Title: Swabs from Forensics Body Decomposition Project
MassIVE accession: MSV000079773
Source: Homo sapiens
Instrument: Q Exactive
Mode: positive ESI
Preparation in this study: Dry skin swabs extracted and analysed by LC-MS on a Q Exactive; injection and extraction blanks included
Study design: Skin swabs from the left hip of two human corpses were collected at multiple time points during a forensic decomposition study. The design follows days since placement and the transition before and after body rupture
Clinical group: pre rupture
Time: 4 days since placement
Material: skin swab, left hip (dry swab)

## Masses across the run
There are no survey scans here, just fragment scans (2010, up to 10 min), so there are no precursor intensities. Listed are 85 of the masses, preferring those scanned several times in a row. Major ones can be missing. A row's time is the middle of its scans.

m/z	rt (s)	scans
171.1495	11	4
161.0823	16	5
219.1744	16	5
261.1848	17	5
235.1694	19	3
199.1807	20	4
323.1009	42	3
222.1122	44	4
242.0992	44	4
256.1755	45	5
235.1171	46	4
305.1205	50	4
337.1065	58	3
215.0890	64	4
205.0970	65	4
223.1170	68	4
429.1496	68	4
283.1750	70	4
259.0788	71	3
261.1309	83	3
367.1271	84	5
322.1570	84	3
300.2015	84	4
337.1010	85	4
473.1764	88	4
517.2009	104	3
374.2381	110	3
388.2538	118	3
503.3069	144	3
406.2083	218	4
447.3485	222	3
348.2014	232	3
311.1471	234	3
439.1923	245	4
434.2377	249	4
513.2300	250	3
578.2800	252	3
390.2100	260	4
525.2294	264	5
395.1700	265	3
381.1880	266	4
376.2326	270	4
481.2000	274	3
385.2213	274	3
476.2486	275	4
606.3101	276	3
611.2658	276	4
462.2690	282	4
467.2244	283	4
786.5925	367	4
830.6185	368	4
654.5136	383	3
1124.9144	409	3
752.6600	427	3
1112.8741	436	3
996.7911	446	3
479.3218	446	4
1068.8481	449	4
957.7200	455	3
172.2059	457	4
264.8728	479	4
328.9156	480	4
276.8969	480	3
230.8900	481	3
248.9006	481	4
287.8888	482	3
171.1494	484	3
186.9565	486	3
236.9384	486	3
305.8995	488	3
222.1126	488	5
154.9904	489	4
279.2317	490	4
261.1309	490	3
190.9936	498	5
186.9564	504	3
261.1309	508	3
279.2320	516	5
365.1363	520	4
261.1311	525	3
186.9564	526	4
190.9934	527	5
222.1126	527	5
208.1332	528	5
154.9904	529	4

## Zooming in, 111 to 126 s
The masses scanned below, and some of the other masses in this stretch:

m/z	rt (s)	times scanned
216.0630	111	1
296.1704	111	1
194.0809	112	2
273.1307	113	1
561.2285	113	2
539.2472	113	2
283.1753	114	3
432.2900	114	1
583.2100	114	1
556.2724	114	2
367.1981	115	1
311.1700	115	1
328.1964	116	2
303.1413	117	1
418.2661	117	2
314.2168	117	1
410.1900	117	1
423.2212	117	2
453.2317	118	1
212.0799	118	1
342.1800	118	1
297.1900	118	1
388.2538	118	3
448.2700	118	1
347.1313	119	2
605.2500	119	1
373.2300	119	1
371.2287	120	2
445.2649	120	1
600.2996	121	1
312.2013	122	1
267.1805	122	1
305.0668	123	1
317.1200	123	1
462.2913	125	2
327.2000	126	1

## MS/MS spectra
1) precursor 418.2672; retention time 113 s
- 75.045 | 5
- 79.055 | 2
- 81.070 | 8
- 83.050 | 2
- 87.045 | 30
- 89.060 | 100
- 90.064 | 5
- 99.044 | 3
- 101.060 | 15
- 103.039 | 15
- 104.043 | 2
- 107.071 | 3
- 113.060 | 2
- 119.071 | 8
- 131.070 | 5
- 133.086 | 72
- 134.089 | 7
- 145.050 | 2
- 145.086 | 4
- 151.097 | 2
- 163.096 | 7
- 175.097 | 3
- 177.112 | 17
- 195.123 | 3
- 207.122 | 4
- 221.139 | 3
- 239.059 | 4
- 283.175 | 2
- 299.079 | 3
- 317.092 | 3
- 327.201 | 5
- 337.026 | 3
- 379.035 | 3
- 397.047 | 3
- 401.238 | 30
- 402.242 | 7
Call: Tentative composition C17H40NO10+. A better scan would help confirm this.
Peak formulas, by exact mass:
  m/z 75.045 C3H7O2+
  m/z 81.070 C6H9+
  m/z 87.045 C4H7O2+
  m/z 89.060 C4H9O2+
  m/z 101.060 C5H9O2+
  m/z 103.039 C4H7O3+
  m/z 119.071 C5H11O3+
  m/z 131.070 C6H11O3+
  m/z 145.086 C7H13O3+
  m/z 163.096 C7H15O4+
  m/z 327.201 C14H31O8+ (C3H9NO2 lost)
  m/z 401.238 C17H37O10+ (NH3 lost)

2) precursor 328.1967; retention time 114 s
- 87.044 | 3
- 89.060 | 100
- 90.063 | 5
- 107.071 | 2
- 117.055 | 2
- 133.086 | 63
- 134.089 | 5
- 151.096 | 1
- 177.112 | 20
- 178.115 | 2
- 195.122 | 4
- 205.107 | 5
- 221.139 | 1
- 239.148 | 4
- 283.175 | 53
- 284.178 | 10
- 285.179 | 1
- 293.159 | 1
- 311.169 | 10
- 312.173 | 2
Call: Likely O=COCCOCCOCCOCCOCCOCCO (C13H26O8, [M+NH4]+). Likely class: Carboxylic acids and derivatives.
Ranked candidates for C13H26O8 [M+NH4]+:
  O=COCCOCCOCCOCCOCCOCCO, p=0.74
  something else, p=0.26
Peak formulas, by exact mass:
  m/z 89.060 C4H9O2+ from *CCOCCO
  m/z 195.122 C8H19O5+ (C5H11NO3 lost)
  m/z 283.175 C12H27O7+ (CH3NO lost)
  m/z 311.169 C13H27O8+ (NH3 lost)

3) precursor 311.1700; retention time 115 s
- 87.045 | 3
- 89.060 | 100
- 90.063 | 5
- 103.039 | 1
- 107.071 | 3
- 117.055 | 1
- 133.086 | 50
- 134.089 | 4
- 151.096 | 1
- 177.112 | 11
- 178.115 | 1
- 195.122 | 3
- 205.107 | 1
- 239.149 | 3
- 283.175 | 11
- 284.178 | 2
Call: Elutes with scan 2, and together they fit one molecule, C13H26O8, as [M+NH4]+ there and [M+H]+ here. Likely O=COCCOCCOCCOCCOCCOCCO (C13H26O8, [M+H]+).
Ranked candidates for C13H26O8 [M+H]+:
  O=COCCOCCOCCOCCOCCOCCO, p=0.70
  something else, p=0.30
Peak formulas, by exact mass:
  m/z 89.060 C4H9O2+ from *CCOCCO
  m/z 283.175 C12H27O7+ (CO lost)

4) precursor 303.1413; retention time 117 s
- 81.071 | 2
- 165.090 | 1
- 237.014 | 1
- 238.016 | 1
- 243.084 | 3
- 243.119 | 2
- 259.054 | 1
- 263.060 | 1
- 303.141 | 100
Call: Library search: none. Candidate ion formulas, none certain: C18H23O2S+, score 0.42; C12H24NaO7+, score 0.17. Mass differences fit C2H4O2 to 243.119. Low-mass fragments fit 81.071 C6H9+.

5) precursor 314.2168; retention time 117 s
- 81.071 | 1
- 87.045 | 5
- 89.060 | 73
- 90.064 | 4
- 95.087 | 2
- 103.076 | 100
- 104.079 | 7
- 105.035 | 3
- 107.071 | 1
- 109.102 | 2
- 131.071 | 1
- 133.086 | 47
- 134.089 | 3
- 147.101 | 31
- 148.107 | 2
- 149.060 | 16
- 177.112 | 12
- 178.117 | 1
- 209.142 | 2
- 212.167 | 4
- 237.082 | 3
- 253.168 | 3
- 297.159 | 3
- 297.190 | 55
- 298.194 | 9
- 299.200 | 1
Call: Likely hexaethylene glycol monomethyl ether, COCCOCCOCCOCCOCCOCCO (C13H28O7, [M+NH4]+). Likely class: Organooxygen compounds.
Ranked candidates for C13H28O7 [M+NH4]+:
  hexaethylene glycol monomethyl ether, COCCOCCOCCOCCOCCOCCO, p=0.80
  something else, p=0.20
Peak formulas, by exact mass:
  m/z 87.045 C4H7O2+
  m/z 89.060 C4H9O2+
  m/z 103.076 C5H11O2+ from *CCOCCOC
  m/z 147.101 C7H15O3+ from *CCOCCOCCOC
  m/z 149.060 C9H9O2+
  m/z 297.190 C13H29O7+ (NH3 lost)

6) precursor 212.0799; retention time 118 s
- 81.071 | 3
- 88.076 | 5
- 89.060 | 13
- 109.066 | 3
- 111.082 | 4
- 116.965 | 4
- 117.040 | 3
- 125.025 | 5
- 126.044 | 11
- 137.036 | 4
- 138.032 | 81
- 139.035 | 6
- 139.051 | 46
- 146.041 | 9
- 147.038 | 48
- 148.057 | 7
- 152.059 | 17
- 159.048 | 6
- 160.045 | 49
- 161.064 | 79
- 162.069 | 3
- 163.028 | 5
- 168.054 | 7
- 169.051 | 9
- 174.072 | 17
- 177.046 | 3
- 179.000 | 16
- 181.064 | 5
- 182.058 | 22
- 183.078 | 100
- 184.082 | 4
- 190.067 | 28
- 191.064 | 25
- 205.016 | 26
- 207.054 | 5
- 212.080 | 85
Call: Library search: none. No formula scored well. Mass differences fit C2H4O2 to 152.059. Low-mass fragments fit 89.060 C4H9O2+, 88.076 C4H10NO+.

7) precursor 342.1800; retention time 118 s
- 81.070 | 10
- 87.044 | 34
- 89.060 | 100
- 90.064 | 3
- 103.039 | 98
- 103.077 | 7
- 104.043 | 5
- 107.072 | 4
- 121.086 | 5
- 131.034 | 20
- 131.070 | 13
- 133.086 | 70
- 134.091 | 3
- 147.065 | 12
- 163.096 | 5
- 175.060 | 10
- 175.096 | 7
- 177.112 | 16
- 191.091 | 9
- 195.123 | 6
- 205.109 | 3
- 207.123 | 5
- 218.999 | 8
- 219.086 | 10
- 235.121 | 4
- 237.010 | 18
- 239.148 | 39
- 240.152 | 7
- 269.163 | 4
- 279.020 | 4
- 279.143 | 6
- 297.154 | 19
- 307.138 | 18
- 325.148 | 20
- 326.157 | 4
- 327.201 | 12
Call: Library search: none. No formula scored well. Low-mass fragments fit 103.077 C5H11O2+, 103.039 C4H7O3+, 89.060 C4H9O2+, 87.044 C4H7O2+, 81.070 C6H9+.

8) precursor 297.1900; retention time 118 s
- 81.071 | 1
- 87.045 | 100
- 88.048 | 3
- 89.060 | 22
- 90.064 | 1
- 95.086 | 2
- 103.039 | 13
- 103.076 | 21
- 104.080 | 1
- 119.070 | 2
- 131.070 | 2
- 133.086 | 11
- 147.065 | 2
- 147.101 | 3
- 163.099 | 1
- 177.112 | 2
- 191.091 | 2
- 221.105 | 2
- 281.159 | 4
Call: Appears at about the same time as scan 5, and together they fit one molecule, C13H28O7, as [M+NH4]+ there and [M+H]+ here. Tentatively hexaethylene glycol monomethyl ether, COCCOCCOCCOCCOCCOCCO (C13H28O7, [M+H]+).
Ranked candidates for C13H28O7 [M+H]+:
  hexaethylene glycol monomethyl ether, COCCOCCOCCOCCOCCOCCO, p=0.55
  something else, p=0.45
Peak formulas, by exact mass:
  m/z 87.045 C4H7O2+
  m/z 89.060 C4H9O2+
  m/z 103.039 C4H7O3+
  m/z 103.076 C5H11O2+ (C8H18O5 lost)
  m/z 281.159 C12H25O7+ (CH4 lost)

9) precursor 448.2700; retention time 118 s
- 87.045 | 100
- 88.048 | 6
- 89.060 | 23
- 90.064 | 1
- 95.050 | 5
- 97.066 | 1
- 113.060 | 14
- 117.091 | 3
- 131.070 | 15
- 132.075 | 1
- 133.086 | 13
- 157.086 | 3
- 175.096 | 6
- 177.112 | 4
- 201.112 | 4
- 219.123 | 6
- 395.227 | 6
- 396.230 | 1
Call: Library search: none. Candidate ion formulas, none certain: C25H38NO6+, score 0.57. If C25H38NO6+: fragment formulas: 219.123 C10H19O5+, 175.096 C8H15O4+, 131.070 C6H11O3+, 113.060 C6H9O2+, 95.050 C6H7O+, 87.045 C4H7O2+.

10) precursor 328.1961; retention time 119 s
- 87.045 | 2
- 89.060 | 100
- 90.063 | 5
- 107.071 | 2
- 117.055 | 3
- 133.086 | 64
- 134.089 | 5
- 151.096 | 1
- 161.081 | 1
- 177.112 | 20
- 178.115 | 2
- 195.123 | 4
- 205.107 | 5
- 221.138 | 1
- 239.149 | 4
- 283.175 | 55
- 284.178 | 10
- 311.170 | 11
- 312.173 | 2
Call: Likely O=COCCOCCOCCOCCOCCOCCO (C13H26O8, [M+NH4]+). Likely class: Carboxylic acids and derivatives.
Ranked candidates for C13H26O8 [M+NH4]+:
  O=COCCOCCOCCOCCOCCOCCO, p=0.74
  something else, p=0.26
Peak formulas, by exact mass:
  m/z 89.060 C4H9O2+ from *CCOCCO
  m/z 195.123 C8H19O5+ (C5H11NO3 lost)
  m/z 283.175 C12H27O7+ (CH3NO lost)
  m/z 311.170 C13H27O8+ (NH3 lost)

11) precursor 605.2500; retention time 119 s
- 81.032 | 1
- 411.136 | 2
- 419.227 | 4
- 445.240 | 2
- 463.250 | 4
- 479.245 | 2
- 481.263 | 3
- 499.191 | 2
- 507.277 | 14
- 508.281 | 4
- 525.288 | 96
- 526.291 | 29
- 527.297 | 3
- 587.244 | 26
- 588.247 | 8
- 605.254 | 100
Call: Ion C22H47NaO15P+, likely [M+Na]+ of C22H47O15P; structure open.
Ranked candidates for C22H47O15P [M+Na]+:
  O=P(O)(O)OCCOCCOCCOCCOCCOCCOCCOCCOCCOCCOCCO (in silico), p=0.15
  something else, p=0.85
Peak formulas, by exact mass:
  m/z 463.250 C20H40NaO10+ (C2H7O5P lost)
  m/z 507.277 C22H44NaO11+ (H3PO4 lost)
  m/z 525.288 C22H46NaO12+ (HPO3 lost)
  m/z 587.244 C22H45NaO14P+ (H2O lost)
  m/z 605.254 C22H47NaO15P+ precursor

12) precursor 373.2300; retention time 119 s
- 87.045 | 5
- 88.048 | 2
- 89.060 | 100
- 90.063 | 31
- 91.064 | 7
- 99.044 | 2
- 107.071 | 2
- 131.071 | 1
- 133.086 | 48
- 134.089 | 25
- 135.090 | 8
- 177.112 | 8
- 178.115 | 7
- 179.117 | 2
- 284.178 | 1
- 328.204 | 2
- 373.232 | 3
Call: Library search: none. No formula scored well. Low-mass fragments fit 89.060 C4H9O2+, 87.045 C4H7O2+.

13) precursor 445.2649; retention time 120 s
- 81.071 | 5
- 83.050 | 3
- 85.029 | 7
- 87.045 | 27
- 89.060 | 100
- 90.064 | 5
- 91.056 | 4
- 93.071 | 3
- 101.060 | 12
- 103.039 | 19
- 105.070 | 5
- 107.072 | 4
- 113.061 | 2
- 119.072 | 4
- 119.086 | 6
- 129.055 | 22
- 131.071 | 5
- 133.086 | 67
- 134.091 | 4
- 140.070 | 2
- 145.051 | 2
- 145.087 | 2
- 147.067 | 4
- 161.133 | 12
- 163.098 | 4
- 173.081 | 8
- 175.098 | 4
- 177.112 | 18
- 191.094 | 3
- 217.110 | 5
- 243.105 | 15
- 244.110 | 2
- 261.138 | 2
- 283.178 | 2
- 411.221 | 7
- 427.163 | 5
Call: Tentative composition C19H41O11+.
Peak formulas, by exact mass:
  m/z 85.029 C4H5O2+
  m/z 87.045 C4H7O2+
  m/z 89.060 C4H9O2+
  m/z 101.060 C5H9O2+
  m/z 103.039 C4H7O3+
  m/z 105.070 C8H9+
  m/z 119.086 C9H11+
  m/z 129.055 C6H9O3+
  m/z 131.071 C6H11O3+
  m/z 161.133 C12H17+
  m/z 173.081 C8H13O4+
  m/z 411.221 C18H35O10+

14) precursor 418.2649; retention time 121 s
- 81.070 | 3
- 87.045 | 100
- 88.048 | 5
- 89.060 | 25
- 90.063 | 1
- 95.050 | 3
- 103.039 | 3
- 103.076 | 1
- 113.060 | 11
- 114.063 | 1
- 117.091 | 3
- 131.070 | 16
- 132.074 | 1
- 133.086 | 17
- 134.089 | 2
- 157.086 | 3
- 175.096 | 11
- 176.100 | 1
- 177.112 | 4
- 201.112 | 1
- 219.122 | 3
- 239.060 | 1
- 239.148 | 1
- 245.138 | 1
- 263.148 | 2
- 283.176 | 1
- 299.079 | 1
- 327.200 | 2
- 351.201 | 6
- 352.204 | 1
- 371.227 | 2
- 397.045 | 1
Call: Tentatively COC(O)COCCOCCOCCOCCOCCOCCOCCO or a related isomer (C17H36O10, [M+NH4]+).
Ranked candidates for C17H36O10 [M+NH4]+:
  COC(O)COCCOCCOCCOCCOCCOCCOCCO, p=0.17
  something else, p=0.83
Peak formulas, by exact mass:
  m/z 87.045 C4H7O2+
  m/z 89.060 C4H9O2+
  m/z 113.060 C6H9O2+
  m/z 131.070 C6H11O3+
  m/z 175.096 C8H15O4+
  m/z 351.201 C16H31O8+

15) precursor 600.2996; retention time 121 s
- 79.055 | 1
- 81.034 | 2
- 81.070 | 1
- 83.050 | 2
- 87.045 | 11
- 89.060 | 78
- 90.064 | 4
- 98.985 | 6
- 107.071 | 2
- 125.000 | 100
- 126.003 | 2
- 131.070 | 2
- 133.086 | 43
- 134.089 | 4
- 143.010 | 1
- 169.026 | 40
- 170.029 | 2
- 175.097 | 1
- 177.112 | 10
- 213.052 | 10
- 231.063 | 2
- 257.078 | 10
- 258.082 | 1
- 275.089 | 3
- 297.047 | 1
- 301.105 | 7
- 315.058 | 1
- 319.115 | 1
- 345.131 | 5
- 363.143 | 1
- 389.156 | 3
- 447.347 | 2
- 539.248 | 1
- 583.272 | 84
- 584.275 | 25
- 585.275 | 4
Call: Ion C22H51NO15P+, likely [M+NH4]+ of C22H47O15P; structure open. Likely class: Organic phosphoric acids and derivatives.
Ranked candidates for C22H47O15P [M+NH4]+:
  O=P(O)(O)OCCOCCOCCOCCOCCOCCOCCOCCOCCOCCOCCO (in silico), p=0.20
  something else, p=0.80
Peak formulas, by exact mass:
  m/z 87.045 C4H7O2+
  m/z 89.060 C4H9O2+
  m/z 98.985 H4O4P+
  m/z 125.000 C2H6O4P+
  m/z 169.026 C4H10O5P+
  m/z 213.052 C6H14O6P+
  m/z 257.078 C8H18O7P+
  m/z 301.105 C10H22O8P+
  m/z 583.272 C22H48O15P+ (NH3 lost)

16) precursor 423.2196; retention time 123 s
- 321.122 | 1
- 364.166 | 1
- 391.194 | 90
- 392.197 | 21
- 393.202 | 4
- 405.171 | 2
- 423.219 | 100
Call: Elutes with scan 14, and together they fit one molecule, C17H36O10, as [M+NH4]+ there and [M+Na]+ here. That would make the ion C17H36NaO10+.
Peak formulas, by exact mass:
  m/z 391.194 C16H32NaO9+ (CH4O lost)
  m/z 423.219 C17H36NaO10+ precursor

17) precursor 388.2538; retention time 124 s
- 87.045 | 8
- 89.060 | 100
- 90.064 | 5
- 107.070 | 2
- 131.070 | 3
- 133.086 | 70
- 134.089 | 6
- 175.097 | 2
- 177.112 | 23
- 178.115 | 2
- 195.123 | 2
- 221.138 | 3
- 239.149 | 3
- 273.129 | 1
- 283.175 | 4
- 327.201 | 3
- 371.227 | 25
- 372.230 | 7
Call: Likely Octaethylene glycol, OCCOCCOCCOCCOCCOCCOCCOCCO (C16H34O9, [M+NH4]+). Likely class: Organooxygen compounds.
Ranked candidates for C16H34O9 [M+NH4]+:
  Octaethylene glycol, OCCOCCOCCOCCOCCOCCOCCOCCO, p=0.90
  something else, p=0.10
Peak formulas, by exact mass:
  m/z 87.045 C4H7O2+
  m/z 89.060 C4H9O2+ from *CCOCCO
  m/z 371.227 C16H35O9+ (NH3 lost)

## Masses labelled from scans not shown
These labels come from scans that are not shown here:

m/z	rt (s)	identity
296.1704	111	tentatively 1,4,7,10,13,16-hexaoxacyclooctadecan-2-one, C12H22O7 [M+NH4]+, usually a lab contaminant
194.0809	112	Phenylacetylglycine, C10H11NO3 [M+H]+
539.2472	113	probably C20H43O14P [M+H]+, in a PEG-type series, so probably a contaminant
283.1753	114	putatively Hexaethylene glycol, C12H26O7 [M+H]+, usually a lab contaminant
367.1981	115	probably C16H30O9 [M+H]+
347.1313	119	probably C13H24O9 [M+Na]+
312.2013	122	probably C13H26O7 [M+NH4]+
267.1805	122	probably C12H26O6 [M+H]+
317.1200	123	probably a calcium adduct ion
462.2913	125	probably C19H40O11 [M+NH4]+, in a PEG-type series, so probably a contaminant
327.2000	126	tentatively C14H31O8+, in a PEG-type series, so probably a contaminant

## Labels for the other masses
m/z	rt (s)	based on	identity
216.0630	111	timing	probably [M+Na]+ of the molecule that gives 194.0809 (Phenylacetylglycine)
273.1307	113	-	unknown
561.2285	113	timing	probably [M+Na]+ of the molecule that gives 539.2472 (C20H43O14P), in a PEG-type series, so probably a contaminant
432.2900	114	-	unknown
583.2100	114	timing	probably [M+2Na-H]+ of the molecule that gives 539.2472 (C20H43O14P), in a PEG-type series, so probably a contaminant
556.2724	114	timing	probably [M+NH4]+ of the molecule that gives 539.2472 (C20H43O14P), in a PEG-type series, so probably a contaminant
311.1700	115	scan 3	likely O=COCCOCCOCCOCCOCCOCCO, C13H26O8 [M+H]+, usually a lab contaminant
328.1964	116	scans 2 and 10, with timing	probably [M+NH4]+ of the molecule that gives 311.1700 (likely O=COCCOCCOCCOCCOCCOCCO), usually a lab contaminant
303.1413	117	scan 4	unknown
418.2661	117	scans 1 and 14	tentatively COC(O)COCCOCCOCCOCCOCCOCCOCCO or an isomer, C17H36O10 [M+NH4]+, usually a lab contaminant
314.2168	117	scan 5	likely hexaethylene glycol monomethyl ether, C13H28O7 [M+NH4]+, usually a lab contaminant
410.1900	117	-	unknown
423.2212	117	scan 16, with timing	probably [M+Na]+ of the molecule that gives 418.2661 (tentatively COC(O)COCCOCCOCCOCCOCCOCCOCCO or an isomer), usually a lab contaminant
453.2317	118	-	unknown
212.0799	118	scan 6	unknown
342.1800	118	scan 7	unknown
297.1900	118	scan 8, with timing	probably [M+H]+ of the molecule that gives 314.2168 (likely hexaethylene glycol monomethyl ether), usually a lab contaminant
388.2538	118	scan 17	likely Octaethylene glycol, C16H34O9 [M+NH4]+, usually a lab contaminant
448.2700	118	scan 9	unknown
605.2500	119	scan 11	probably C22H47O15P [M+Na]+
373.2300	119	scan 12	unknown
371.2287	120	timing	probably [M+H]+ of the molecule that gives 388.2538 (likely Octaethylene glycol), usually a lab contaminant
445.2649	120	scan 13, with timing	probably [M+H]+ of the molecule that gives 462.2913 (C19H40O11), in a PEG-type series, so probably a contaminant
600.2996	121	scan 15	probably C22H47O15P [M+NH4]+
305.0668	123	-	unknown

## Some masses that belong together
- At 112 s, 2 masses probably come from one molecule, Phenylacetylglycine (C10H11NO3): 194.0809 [M+H]+ and 216.0630 [M+Na]+.
- At 113 s, 4 masses probably come from one molecule, C20H43O14P, in a PEG-type series, so probably a contaminant: 539.2472 [M+H]+, 561.2285 [M+Na]+, 556.2724 [M+NH4]+ and 583.2100 [M+2Na-H]+.
- At 115 s, 2 masses probably come from one molecule, likely O=COCCOCCOCCOCCOCCOCCO (C13H26O8), usually a lab contaminant: 311.1700 [M+H]+ and 328.1964 [M+NH4]+.
- At 117 s, 2 masses probably come from one molecule, tentatively COC(O)COCCOCCOCCOCCOCCOCCOCCO or an isomer (C17H36O10), usually a lab contaminant: 418.2661 [M+NH4]+ and 423.2212 [M+Na]+.
- At 117 s, 2 masses probably come from one molecule, likely hexaethylene glycol monomethyl ether (C13H28O7), usually a lab contaminant: 314.2168 [M+NH4]+ and 297.1900 [M+H]+.
- At 118 s, 2 masses probably come from one molecule, likely Octaethylene glycol (C16H34O9), usually a lab contaminant: 388.2538 [M+NH4]+ and 371.2287 [M+H]+.
- At 125 s, 2 masses probably come from one molecule, C19H40O11, in a PEG-type series, so probably a contaminant: 462.2913 [M+NH4]+ and 445.2649 [M+H]+.